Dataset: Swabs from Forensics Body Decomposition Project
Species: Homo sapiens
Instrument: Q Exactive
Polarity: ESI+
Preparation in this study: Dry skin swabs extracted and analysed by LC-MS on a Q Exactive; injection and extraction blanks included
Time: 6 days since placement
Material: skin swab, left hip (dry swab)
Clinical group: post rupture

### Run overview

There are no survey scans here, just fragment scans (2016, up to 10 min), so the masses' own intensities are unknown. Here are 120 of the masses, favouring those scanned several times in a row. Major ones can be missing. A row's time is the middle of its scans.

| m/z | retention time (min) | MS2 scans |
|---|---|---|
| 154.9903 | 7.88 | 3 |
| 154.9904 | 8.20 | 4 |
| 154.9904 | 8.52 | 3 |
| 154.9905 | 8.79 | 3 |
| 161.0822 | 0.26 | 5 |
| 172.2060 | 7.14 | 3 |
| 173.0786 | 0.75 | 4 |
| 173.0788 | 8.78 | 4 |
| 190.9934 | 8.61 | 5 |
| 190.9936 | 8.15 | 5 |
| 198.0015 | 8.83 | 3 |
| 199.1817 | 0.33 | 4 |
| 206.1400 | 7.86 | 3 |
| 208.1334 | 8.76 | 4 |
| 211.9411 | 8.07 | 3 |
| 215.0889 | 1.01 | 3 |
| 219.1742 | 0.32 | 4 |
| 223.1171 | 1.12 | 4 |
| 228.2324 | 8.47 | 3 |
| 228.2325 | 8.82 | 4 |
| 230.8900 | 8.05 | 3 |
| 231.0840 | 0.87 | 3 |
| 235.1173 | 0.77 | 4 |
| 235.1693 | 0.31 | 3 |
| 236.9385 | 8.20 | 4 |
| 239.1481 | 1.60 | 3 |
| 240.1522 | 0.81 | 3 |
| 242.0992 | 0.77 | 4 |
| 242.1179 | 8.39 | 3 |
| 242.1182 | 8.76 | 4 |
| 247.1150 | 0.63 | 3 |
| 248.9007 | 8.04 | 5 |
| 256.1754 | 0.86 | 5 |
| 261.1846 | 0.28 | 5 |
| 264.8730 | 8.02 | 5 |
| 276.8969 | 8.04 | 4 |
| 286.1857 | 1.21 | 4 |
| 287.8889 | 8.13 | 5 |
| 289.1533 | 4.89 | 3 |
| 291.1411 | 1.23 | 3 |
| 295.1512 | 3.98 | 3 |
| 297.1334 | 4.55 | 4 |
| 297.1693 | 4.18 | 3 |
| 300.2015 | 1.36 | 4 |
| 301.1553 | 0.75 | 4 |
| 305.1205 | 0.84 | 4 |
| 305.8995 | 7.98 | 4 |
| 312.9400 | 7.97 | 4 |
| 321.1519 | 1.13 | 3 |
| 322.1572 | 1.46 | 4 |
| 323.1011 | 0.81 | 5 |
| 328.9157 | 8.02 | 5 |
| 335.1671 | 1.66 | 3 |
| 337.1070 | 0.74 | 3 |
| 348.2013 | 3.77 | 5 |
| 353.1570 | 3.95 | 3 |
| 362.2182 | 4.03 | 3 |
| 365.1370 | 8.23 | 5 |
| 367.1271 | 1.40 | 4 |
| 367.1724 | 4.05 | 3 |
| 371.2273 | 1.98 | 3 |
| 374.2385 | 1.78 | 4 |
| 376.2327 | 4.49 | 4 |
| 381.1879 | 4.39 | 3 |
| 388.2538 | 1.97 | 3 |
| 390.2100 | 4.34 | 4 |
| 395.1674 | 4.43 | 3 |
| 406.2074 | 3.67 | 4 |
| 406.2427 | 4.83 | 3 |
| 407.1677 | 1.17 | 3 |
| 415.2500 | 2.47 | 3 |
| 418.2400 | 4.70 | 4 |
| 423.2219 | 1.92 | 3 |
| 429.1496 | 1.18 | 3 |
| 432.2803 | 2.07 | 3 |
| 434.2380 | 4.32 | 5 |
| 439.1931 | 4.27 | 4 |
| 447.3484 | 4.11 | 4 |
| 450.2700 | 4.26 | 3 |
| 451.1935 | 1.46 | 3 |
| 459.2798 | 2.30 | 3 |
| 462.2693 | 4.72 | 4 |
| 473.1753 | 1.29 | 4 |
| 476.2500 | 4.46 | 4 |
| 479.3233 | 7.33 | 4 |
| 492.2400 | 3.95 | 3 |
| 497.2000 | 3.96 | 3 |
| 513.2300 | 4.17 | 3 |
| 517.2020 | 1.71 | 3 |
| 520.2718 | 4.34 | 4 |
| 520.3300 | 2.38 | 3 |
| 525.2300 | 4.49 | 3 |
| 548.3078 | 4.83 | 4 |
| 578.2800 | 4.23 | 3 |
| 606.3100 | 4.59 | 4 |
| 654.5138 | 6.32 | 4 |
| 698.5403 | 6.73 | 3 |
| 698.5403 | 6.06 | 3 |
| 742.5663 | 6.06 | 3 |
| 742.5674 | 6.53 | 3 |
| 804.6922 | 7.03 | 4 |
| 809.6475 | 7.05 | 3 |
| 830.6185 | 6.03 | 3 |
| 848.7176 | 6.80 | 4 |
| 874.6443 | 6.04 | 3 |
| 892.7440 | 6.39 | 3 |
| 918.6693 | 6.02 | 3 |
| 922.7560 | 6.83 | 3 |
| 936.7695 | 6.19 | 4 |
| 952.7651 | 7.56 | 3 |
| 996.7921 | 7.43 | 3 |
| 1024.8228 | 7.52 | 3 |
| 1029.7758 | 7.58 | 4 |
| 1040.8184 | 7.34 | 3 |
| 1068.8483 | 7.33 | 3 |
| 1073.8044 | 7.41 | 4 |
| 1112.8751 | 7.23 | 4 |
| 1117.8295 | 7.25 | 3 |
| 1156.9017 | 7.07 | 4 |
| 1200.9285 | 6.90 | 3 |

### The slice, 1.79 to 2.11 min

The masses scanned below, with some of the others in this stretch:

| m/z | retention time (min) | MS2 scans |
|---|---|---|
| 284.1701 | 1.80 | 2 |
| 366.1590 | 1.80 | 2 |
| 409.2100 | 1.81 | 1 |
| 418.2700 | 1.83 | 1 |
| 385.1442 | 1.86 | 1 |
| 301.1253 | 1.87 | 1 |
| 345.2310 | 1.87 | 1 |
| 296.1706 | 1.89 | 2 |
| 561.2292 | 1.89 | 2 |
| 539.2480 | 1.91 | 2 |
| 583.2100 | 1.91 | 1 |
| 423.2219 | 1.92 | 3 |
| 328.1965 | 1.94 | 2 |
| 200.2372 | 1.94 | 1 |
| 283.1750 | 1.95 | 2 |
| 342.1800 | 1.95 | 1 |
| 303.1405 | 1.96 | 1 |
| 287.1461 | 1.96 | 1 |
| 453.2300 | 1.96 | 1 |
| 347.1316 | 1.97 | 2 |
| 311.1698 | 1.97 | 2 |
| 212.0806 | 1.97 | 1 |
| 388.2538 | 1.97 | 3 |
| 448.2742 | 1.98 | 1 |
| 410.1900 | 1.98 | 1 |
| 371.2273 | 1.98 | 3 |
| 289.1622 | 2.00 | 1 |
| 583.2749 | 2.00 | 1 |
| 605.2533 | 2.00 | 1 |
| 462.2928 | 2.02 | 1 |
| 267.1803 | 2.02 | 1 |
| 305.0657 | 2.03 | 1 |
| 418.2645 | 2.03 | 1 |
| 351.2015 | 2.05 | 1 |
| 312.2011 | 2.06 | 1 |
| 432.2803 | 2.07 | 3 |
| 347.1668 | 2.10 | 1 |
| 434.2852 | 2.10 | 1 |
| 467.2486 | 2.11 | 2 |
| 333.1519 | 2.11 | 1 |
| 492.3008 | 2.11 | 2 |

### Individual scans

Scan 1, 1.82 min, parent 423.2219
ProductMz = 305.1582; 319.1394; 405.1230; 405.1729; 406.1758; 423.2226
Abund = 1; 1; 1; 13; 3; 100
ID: Best ion formula, uncertain: C17H36NaO10+. Another ion of the same compound would help confirm this.

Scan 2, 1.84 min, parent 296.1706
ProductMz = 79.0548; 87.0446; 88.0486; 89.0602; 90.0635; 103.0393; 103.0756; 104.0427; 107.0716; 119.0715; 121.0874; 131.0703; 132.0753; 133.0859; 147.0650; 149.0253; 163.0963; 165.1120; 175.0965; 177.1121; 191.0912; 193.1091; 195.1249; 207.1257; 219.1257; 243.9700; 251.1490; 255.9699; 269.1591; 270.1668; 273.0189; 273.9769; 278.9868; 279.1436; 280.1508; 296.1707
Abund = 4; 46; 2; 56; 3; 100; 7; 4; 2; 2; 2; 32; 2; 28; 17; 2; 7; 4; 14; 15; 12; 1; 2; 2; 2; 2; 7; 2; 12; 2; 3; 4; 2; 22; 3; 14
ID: Tentatively 1,4,7,10,13,16-hexaoxacyclooctadecan-2-one, O=C1COCCOCCOCCOCCOCCO1 (C12H22O7, [M+NH4]+).
Peaks: 296.1707 C12H26NO7+ precursor; 279.1436 C12H23O7+; 269.1591 C11H25O7+; 251.1490 C11H23O6+; 191.0912 C8H15O5+; 175.0965 C8H15O4+; 165.1120 C7H17O4+; 163.0963 C7H15O4+; 147.0650 C6H11O4+; 131.0703 C6H11O3+; 103.0756 C5H11O2+; 103.0393 C4H7O3+; 89.0602 C4H9O2+; 87.0446 C4H7O2+
Candidates for C12H22O7 [M+NH4]+, with the chance of each: 1,4,7,10,13,16-hexaoxacyclooctadecan-2-one, O=C1COCCOCCOCCOCCOCCO1: 65%; not listed: 35%

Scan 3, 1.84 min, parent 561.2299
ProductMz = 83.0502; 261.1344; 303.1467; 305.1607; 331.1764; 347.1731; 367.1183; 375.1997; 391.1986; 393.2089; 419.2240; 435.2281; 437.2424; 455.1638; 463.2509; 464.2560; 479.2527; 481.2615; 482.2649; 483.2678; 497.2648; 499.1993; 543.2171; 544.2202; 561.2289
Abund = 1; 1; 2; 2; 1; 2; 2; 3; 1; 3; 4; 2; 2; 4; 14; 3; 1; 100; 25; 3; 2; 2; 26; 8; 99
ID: Ion C20H43NaO14P+, likely [M+Na]+ of C20H43O14P; structure open.
Peaks: 561.2289 C20H43NaO14P+ precursor; 543.2171 C20H41NaO13P+; 481.2615 C20H42NaO11+; 463.2509 C20H40NaO10+; 419.2240 C18H36NaO9+
Candidates for C20H43O14P [M+Na]+, with the chance of each: O=P(O)(O)OCCOCCOCCOCCOCCOCCOCCOCCOCCOCCO (in silico): 16%; not listed: 84%

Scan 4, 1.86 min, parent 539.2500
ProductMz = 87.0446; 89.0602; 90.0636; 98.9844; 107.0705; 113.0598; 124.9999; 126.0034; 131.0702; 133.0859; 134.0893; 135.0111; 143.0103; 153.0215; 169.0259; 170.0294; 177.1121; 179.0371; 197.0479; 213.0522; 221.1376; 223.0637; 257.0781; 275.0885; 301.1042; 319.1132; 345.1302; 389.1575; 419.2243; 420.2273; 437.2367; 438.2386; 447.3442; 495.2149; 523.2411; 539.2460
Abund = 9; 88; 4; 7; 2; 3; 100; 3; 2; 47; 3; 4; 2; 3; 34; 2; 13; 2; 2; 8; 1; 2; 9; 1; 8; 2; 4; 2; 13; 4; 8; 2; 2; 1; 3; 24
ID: Appears at about the same time as scan 3, and the two masses fit one molecule, C20H43O14P, as [M+Na]+ there and [M+H]+ here. So this ion is probably C20H44O14P+.
Peaks: 539.2460 C20H44O14P+ precursor; 437.2367 C20H37O10+; 345.1302 C12H26O9P+; 301.1042 C10H22O8P+; 257.0781 C8H18O7P+; 213.0522 C6H14O6P+; 169.0259 C4H10O5P+; 124.9999 C2H6O4P+; 98.9844 H4O4P+; 89.0602 C4H9O2+; 87.0446 C4H7O2+
Candidates for C20H43O14P [M+H]+, with the chance of each: O=P(O)(O)OCCOCCOCCOCCOCCOCCOCCOCCOCCOCCO (in silico): 9%; O=P(O)(OCCOCCOCCOCCOCCO)OCCOCCOCCOCCOCCO (in silico): 8%; not listed: 83%

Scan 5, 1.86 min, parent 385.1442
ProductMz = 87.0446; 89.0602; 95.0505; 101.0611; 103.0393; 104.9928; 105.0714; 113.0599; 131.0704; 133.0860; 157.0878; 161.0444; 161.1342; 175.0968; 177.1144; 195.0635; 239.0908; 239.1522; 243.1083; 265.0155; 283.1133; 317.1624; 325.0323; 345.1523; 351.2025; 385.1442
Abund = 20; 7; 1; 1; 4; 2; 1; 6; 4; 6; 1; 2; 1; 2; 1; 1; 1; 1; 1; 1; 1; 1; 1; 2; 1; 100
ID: Fragments with one fitting formula: 103.0393 C4H7O3+, 101.0611 C5H9O2+, 89.0602 C4H9O2+, 87.0446 C4H7O2+. Often a marker: 89.0602 (polyethylene glycol unit); isomers are possible. Candidate ion formulas, none certain: C13H25N2O11+ 0.22.

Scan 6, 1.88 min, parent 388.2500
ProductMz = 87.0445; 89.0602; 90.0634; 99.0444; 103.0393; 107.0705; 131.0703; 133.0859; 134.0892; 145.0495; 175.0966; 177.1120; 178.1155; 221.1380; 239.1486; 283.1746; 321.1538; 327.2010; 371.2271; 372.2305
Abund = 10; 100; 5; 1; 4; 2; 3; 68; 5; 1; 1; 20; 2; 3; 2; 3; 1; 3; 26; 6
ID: Likely Octaethylene glycol, OCCOCCOCCOCCOCCOCCOCCOCCO (C16H34O9, [M+NH4]+).
Peaks: 371.2271 C16H35O9+; 89.0602 C4H9O2+ (*CCOCCO); 87.0445 C4H7O2+
Candidates for C16H34O9 [M+NH4]+, with the chance of each: Octaethylene glycol, OCCOCCOCCOCCOCCOCCOCCOCCO: 90%; not listed: 10%

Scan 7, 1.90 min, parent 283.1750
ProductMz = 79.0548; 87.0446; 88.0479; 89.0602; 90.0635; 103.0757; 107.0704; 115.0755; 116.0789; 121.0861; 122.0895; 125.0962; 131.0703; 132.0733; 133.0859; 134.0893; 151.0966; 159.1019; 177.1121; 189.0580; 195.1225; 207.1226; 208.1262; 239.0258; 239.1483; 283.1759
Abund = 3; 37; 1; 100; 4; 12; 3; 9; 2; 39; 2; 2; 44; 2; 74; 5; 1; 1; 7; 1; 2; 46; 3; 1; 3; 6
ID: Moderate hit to Hexaethylene glycol, OCCOCCOCCOCCOCCOCCO; C12H26O7 as [M+H]+. The formula is firmer than the structure.
Peaks: 283.1759 C12H27O7+ precursor; 239.1483 C10H23O6+; 207.1226 C9H19O5+; 131.0703 C6H11O3+; 89.0602 C4H9O2+; 87.0446 C4H7O2+

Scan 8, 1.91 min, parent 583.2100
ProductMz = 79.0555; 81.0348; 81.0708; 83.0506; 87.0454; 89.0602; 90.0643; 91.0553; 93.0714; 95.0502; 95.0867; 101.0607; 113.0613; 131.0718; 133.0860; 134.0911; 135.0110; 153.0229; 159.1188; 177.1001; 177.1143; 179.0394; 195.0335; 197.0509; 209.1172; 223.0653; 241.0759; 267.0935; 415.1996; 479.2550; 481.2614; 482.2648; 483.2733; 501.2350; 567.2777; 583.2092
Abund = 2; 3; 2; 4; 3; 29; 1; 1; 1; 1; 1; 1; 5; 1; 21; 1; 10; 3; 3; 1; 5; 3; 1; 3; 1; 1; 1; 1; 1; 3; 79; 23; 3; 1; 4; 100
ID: Appears at about the same time as scan 3, and together they fit one molecule, C20H43O14P, as [M+Na]+ there and [M+2Na-H]+ here. Going by this scan only: Fragments with one fitting formula: 89.0602 C4H9O2+, 83.0506 C5H7O+. Often a marker: 89.0602 (polyethylene glycol unit); isomers are possible.

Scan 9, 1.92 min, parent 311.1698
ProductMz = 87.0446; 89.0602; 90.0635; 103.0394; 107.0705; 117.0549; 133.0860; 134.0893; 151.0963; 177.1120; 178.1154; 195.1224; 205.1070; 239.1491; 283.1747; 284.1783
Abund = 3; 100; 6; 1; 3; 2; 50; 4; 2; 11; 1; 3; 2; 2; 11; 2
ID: Likely O=COCCOCCOCCOCCOCCOCCO (C13H26O8, [M+H]+).
Peaks: 283.1747 C12H27O7+; 89.0602 C4H9O2+ (*CCOCCO)
Candidates for C13H26O8 [M+H]+, with the chance of each: O=COCCOCCOCCOCCOCCOCCO: 70%; not listed: 30%

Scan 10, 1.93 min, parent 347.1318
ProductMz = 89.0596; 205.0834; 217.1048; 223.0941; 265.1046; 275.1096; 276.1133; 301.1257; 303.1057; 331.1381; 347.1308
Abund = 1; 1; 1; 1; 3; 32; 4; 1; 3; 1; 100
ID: Ion C13H24NaO9+, likely [M+Na]+ of C13H24O9; structure open. Likely class: Carboxylic acids and derivatives.
Peaks: 347.1308 C13H24NaO9+ precursor; 303.1057 C11H20NaO8+; 275.1096 C10H20NaO7+; 217.1048 C8H18NaO5+
Candidates for C13H24O9 [M+Na]+, with the chance of each: CC(OCCOCCOCCOCCOCC(=O)O)C(=O)O (in silico): 6%; COC(=O)COCCOCCOCCOCCOCC(=O)O: 4%; not listed: 90%

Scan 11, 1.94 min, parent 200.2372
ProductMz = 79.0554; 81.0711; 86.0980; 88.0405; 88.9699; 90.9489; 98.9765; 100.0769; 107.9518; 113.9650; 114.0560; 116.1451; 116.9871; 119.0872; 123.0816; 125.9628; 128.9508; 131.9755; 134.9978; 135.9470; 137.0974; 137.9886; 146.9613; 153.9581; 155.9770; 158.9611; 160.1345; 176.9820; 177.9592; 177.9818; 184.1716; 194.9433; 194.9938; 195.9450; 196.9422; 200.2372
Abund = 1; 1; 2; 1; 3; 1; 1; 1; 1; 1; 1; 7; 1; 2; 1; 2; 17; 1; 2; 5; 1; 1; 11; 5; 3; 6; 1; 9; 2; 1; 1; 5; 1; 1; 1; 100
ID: Reads as inorganic or metal-containing ion.

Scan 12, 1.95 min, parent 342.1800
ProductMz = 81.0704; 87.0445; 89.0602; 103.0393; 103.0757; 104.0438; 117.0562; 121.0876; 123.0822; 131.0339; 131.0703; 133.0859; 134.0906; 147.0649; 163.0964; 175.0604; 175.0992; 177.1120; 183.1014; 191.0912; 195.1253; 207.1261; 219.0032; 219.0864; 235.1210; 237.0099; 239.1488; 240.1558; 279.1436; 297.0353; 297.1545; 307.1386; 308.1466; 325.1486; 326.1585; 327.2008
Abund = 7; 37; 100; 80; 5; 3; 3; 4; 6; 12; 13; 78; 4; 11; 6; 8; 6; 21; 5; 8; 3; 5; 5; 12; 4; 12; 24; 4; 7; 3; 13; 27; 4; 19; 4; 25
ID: Fragments with one fitting formula: 103.0393 C4H7O3+, 89.0602 C4H9O2+, 87.0445 C4H7O2+, 81.0704 C6H9+. Often a marker: 89.0602 (polyethylene glycol unit); isomers are possible.

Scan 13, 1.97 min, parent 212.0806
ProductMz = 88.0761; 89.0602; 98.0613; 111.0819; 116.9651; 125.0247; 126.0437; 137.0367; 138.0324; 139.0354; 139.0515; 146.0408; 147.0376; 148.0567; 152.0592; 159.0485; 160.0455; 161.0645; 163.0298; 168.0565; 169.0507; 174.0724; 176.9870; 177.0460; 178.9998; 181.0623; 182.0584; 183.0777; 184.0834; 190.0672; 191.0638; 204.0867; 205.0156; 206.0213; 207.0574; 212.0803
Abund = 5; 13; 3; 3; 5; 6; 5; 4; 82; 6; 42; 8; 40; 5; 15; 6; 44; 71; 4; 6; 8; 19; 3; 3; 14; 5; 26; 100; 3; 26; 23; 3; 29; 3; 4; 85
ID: Mass differences fit C2H4O2 to 152.0592. Fragments with one fitting formula: 89.0602 C4H9O2+, 88.0761 C4H10NO+.

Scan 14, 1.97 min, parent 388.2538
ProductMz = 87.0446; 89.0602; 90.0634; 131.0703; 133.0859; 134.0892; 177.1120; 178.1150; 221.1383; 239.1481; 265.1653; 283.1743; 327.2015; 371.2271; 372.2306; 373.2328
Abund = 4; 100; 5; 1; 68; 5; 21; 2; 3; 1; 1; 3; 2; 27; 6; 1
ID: Best structure, with high confidence: Octaethylene glycol, OCCOCCOCCOCCOCCOCCOCCOCCO (C16H34O9, [M+NH4]+).
Peaks: 371.2271 C16H35O9+; 89.0602 C4H9O2+ (*CCOCCO)
Candidates for C16H34O9 [M+NH4]+, with the chance of each: Octaethylene glycol, OCCOCCOCCOCCOCCOCCOCCOCCO: 90%; not listed: 10%

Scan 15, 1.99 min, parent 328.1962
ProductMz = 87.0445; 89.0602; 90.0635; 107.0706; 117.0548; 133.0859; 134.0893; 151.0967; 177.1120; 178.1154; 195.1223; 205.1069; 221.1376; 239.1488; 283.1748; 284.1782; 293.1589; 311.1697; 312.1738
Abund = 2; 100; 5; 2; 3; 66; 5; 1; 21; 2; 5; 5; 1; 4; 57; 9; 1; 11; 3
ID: Comes out with scan 9, and together they fit one molecule, C13H26O8, as [M+H]+ there and [M+NH4]+ here. Tentatively O=COCCOCCOCCOCCOCCOCCO (C13H26O8, [M+NH4]+).
Peaks: 311.1697 C13H27O8+; 283.1748 C12H27O7+; 195.1223 C8H19O5+; 89.0602 C4H9O2+
Candidates for C13H26O8 [M+NH4]+, with the chance of each: O=COCCOCCOCCOCCOCCOCCO: 63%; not listed: 37%

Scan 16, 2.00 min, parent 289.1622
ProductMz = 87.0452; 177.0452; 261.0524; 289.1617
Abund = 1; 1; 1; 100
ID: The ion is C12H26NaO6+. Another ion of the same compound would help confirm this.

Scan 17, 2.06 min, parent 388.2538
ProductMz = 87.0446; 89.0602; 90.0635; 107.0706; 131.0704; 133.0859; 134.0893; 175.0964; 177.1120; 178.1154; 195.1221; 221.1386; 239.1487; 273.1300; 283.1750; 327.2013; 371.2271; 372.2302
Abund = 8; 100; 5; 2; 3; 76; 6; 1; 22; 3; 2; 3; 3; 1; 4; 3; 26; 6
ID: Likely Octaethylene glycol, OCCOCCOCCOCCOCCOCCOCCOCCO (C16H34O9, [M+NH4]+).
Peaks: 371.2271 C16H35O9+; 283.1750 C12H27O7+ (*OCCOCCOCCOCCOCCOCCO); 89.0602 C4H9O2+ (*CCOCCO); 87.0446 C4H7O2+
Candidates for C16H34O9 [M+NH4]+, with the chance of each: Octaethylene glycol, OCCOCCOCCOCCOCCOCCOCCOCCO: 90%; not listed: 10%

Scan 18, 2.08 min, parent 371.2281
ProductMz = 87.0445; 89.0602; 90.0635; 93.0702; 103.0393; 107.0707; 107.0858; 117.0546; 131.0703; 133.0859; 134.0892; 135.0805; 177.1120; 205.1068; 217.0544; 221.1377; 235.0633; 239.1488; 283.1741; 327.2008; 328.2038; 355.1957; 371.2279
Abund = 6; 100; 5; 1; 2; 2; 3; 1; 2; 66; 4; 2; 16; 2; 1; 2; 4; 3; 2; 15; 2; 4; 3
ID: Comes out with scan 6, and together they fit one molecule, C16H34O9, as [M+NH4]+ there and [M+H]+ here. Likely Octaethylene glycol, OCCOCCOCCOCCOCCOCCOCCOCCO (C16H34O9, [M+H]+).
Peaks: 371.2279 C16H35O9+ precursor; 355.1957 C15H31O9+; 327.2008 C14H31O8+; 89.0602 C4H9O2+ (*CCOCCO); 87.0445 C4H7O2+
Candidates for C16H34O9 [M+H]+, with the chance of each: Octaethylene glycol, OCCOCCOCCOCCOCCOCCOCCOCCO: 76%; not listed: 24%

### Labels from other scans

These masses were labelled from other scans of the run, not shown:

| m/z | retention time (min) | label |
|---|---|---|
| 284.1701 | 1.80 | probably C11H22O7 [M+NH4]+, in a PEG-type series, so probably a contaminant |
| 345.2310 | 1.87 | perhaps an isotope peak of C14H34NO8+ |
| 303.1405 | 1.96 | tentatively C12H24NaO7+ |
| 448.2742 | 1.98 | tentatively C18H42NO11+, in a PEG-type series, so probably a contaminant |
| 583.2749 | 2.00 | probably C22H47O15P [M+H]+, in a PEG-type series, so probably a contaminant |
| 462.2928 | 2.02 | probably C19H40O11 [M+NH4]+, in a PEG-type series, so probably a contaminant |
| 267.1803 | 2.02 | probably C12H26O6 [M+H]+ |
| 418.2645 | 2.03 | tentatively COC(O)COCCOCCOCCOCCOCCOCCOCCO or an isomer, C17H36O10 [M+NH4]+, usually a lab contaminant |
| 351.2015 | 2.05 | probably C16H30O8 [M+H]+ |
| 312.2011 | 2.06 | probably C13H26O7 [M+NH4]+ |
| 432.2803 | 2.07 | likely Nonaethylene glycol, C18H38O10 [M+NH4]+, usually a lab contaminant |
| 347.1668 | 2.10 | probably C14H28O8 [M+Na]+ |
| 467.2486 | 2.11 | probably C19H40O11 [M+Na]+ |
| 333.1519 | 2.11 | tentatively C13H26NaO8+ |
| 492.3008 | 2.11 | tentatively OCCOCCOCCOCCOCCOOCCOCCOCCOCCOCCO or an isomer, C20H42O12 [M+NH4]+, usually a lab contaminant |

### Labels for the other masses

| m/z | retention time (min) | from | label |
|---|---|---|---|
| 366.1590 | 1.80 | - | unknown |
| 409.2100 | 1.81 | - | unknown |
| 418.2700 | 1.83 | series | likely an ethoxylated polymer, in a series 44.026 Da apart in neutral mass |
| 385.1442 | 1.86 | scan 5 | unknown |
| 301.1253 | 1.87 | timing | probably [M+Na]+ of the molecule that gives 296.1706 (tentatively 1,4,7,10,13,16-hexaoxacyclooctadecan-2-one), usually a lab contaminant |
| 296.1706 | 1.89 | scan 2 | tentatively 1,4,7,10,13,16-hexaoxacyclooctadecan-2-one, C12H22O7 [M+NH4]+, usually a lab contaminant |
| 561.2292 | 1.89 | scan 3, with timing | probably [M+Na]+ of the molecule that gives 539.2480 (C20H43O14P), in a PEG-type series, so probably a contaminant |
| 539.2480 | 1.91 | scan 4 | probably C20H43O14P [M+H]+, in a PEG-type series, so probably a contaminant |
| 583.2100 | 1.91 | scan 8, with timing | probably [M+2Na-H]+ of the molecule that gives 539.2480 (C20H43O14P), in a PEG-type series, so probably a contaminant |
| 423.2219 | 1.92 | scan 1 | tentatively C17H36NaO10+ |
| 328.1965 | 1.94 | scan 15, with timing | probably [M+NH4]+ of the molecule that gives 311.1698 (likely O=COCCOCCOCCOCCOCCOCCO), usually a lab contaminant |
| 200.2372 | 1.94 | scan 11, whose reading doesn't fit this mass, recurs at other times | unknown (perhaps background, or a peak's tail) |
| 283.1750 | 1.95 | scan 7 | tentatively Hexaethylene glycol or an isomer, C12H26O7 [M+H]+, usually a lab contaminant |
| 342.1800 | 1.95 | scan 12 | unknown |
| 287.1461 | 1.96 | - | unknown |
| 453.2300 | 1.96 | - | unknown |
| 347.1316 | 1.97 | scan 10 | probably C13H24O9 [M+Na]+ |
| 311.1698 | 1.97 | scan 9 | likely O=COCCOCCOCCOCCOCCOCCO, C13H26O8 [M+H]+, usually a lab contaminant |
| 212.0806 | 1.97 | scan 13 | unknown |
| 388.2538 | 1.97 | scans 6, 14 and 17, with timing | probably [M+NH4]+ of the molecule that gives 371.2273 (likely Octaethylene glycol), usually a lab contaminant |
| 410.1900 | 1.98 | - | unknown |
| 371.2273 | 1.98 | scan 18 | likely Octaethylene glycol, C16H34O9 [M+H]+, usually a lab contaminant |
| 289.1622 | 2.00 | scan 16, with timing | probably [M+Na]+ of the molecule that gives 267.1803 (C12H26O6) |
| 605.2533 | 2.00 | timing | probably [M+Na]+ of the molecule that gives 583.2749 (C22H47O15P), in a PEG-type series, so probably a contaminant |
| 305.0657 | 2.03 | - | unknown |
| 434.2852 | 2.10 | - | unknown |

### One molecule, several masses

- At 1.89 min, 2 masses probably come from one molecule, tentatively 1,4,7,10,13,16-hexaoxacyclooctadecan-2-one (C12H22O7), usually a lab contaminant: 296.1706 [M+NH4]+ and 301.1253 [M+Na]+.
- At 1.91 min, 3 masses probably come from one molecule, C20H43O14P, in a PEG-type series, so probably a contaminant: 539.2480 [M+H]+, 561.2292 [M+Na]+ and 583.2100 [M+2Na-H]+.
- At 1.97 min, 2 masses probably come from one molecule, likely O=COCCOCCOCCOCCOCCOCCO (C13H26O8), usually a lab contaminant: 311.1698 [M+H]+ and 328.1965 [M+NH4]+.
- At 1.98 min, 2 masses probably come from one molecule, likely Octaethylene glycol (C16H34O9), usually a lab contaminant: 371.2273 [M+H]+ and 388.2538 [M+NH4]+.
- At 2.00 min, 2 masses probably come from one molecule, C22H47O15P, in a PEG-type series, so probably a contaminant: 583.2749 [M+H]+ and 605.2533 [M+Na]+.
- At 2.02 min, 2 masses probably come from one molecule, C12H26O6: 267.1803 [M+H]+ and 289.1622 [M+Na]+.